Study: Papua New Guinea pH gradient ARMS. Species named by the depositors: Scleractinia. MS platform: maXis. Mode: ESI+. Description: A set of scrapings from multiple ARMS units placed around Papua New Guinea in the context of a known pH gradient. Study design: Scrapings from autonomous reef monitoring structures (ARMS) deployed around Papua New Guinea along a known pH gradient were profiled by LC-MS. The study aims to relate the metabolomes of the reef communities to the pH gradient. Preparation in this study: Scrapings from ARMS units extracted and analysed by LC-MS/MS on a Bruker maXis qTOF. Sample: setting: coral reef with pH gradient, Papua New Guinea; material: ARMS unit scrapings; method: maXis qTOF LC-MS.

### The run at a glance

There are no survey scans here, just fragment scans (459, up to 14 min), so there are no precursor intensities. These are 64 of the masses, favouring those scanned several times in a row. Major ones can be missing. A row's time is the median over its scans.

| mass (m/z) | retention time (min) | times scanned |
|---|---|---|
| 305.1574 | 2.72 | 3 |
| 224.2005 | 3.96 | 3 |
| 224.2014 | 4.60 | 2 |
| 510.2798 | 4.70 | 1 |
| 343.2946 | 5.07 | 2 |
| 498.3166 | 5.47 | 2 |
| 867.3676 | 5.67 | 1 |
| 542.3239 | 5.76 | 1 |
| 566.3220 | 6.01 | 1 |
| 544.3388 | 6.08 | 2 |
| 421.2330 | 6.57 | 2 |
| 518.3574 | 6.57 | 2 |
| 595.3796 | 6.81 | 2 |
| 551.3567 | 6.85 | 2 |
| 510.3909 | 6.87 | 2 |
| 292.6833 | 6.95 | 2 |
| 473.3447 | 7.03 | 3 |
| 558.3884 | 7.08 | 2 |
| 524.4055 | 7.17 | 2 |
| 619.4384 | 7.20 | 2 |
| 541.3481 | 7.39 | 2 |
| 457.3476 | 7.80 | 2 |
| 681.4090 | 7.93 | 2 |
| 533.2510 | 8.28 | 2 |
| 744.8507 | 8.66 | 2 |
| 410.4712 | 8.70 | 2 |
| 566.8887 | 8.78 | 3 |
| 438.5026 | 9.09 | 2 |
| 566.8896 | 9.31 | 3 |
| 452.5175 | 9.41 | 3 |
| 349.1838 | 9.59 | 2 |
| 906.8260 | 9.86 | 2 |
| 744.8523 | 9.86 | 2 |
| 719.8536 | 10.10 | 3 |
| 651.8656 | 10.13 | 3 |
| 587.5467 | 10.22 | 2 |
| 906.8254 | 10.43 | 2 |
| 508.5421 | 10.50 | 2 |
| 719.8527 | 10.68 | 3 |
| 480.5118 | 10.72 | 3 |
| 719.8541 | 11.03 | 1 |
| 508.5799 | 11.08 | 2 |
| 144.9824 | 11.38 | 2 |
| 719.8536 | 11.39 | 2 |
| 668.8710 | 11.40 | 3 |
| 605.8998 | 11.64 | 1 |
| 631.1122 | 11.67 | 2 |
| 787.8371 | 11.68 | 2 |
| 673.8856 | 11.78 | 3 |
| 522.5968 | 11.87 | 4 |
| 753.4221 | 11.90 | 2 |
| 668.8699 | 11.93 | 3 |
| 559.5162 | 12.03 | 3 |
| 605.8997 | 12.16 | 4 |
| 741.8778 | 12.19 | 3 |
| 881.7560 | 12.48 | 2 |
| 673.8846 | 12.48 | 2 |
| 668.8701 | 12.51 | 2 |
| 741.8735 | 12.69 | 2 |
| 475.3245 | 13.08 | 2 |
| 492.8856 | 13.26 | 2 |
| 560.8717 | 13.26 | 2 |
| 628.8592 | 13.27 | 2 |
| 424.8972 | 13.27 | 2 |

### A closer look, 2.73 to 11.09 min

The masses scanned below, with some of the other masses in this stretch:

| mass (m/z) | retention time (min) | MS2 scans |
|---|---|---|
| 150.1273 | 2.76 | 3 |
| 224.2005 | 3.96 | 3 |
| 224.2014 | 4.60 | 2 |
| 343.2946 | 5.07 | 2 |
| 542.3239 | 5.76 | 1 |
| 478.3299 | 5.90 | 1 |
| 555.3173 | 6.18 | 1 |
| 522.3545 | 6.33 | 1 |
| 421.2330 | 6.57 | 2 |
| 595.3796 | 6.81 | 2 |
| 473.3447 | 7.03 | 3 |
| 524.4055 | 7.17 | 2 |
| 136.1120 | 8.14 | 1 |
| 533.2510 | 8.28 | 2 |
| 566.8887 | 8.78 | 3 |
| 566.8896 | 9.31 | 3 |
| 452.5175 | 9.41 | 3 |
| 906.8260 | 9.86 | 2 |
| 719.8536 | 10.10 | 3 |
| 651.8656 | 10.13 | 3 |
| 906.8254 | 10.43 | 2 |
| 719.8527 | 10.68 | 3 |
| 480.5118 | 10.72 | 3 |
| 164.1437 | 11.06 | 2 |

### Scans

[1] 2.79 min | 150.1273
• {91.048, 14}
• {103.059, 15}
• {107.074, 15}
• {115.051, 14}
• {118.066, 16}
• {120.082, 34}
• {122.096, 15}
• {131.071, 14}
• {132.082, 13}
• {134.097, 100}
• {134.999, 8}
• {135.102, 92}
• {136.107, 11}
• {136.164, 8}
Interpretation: Composition C10H16N+; not identified further.

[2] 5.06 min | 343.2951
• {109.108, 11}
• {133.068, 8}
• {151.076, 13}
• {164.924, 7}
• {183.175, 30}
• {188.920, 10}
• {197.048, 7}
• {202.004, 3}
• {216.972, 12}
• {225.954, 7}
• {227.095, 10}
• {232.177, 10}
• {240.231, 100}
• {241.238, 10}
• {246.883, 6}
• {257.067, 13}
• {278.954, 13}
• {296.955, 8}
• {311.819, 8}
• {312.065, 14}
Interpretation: Composition C19H39N2O3+; not identified further.

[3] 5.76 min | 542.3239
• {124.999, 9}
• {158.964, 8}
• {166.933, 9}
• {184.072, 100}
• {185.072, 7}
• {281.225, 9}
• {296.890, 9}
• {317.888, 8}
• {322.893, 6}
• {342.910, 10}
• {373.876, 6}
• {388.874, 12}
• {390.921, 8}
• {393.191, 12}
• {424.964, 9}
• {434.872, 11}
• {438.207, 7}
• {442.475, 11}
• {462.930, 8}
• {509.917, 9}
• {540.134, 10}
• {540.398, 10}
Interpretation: Composition C28H49NO7P+; not identified further. Likely class: Glycerophospholipids.

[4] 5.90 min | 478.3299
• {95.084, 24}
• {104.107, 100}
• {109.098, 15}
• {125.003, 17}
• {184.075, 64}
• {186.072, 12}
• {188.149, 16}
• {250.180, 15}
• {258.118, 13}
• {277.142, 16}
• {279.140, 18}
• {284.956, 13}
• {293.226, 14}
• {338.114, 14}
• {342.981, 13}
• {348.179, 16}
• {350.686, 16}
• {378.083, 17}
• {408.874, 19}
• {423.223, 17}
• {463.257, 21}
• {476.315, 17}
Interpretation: Composition C24H49NO6P+; not identified further. Likely class: Glycerophospholipids.

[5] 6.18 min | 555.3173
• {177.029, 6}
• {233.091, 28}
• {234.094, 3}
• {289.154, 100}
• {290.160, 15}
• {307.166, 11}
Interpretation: Composition C24H54NaO8P2+; not identified further.

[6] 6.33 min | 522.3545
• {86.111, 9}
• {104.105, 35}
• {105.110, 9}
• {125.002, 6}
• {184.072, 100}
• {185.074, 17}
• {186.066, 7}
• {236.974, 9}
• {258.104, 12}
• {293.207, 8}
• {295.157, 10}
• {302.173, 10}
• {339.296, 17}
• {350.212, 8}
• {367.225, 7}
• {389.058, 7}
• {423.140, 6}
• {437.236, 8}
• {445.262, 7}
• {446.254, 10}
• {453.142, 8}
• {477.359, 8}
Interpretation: Composition C26H53NO7P+; not identified further. Likely class: Glycerophospholipids.

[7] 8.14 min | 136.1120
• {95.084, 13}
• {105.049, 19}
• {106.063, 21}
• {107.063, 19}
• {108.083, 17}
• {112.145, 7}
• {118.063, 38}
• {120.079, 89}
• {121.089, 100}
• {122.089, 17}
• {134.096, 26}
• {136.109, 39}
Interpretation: Composition C9H14N+; not identified further.

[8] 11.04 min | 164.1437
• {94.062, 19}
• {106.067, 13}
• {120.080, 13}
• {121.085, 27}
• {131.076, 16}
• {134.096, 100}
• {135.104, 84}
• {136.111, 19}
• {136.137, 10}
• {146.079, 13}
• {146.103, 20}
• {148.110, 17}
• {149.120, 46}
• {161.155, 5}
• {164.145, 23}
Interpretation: Likely formula C11H17N ([M+H]+, ion C11H18N+).

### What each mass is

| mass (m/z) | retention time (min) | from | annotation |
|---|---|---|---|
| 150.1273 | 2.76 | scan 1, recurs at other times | C10H16N+ (perhaps background, or a peak's tail) |
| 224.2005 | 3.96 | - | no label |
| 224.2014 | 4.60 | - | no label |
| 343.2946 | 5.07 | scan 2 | C19H39N2O3+ |
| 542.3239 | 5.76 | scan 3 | C28H49NO7P+ |
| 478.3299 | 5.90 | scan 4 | C24H49NO6P+ |
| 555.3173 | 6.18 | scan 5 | C24H54NaO8P2+ |
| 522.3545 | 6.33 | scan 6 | C26H53NO7P+ |
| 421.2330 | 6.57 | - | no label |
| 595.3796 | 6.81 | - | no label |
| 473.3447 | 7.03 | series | probably a PEG-type polymer or detergent, in a series 44.026 Da apart in neutral mass |
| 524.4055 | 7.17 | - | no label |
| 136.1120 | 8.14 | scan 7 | C9H14N+ |
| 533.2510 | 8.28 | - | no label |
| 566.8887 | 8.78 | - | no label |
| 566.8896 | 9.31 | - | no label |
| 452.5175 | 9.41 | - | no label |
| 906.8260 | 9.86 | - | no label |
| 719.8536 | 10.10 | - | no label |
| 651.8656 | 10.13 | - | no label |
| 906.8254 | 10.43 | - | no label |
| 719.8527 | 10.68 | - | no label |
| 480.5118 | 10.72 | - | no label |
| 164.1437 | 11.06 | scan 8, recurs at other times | probably C11H17N [M+H]+ (perhaps background, or a peak's tail) |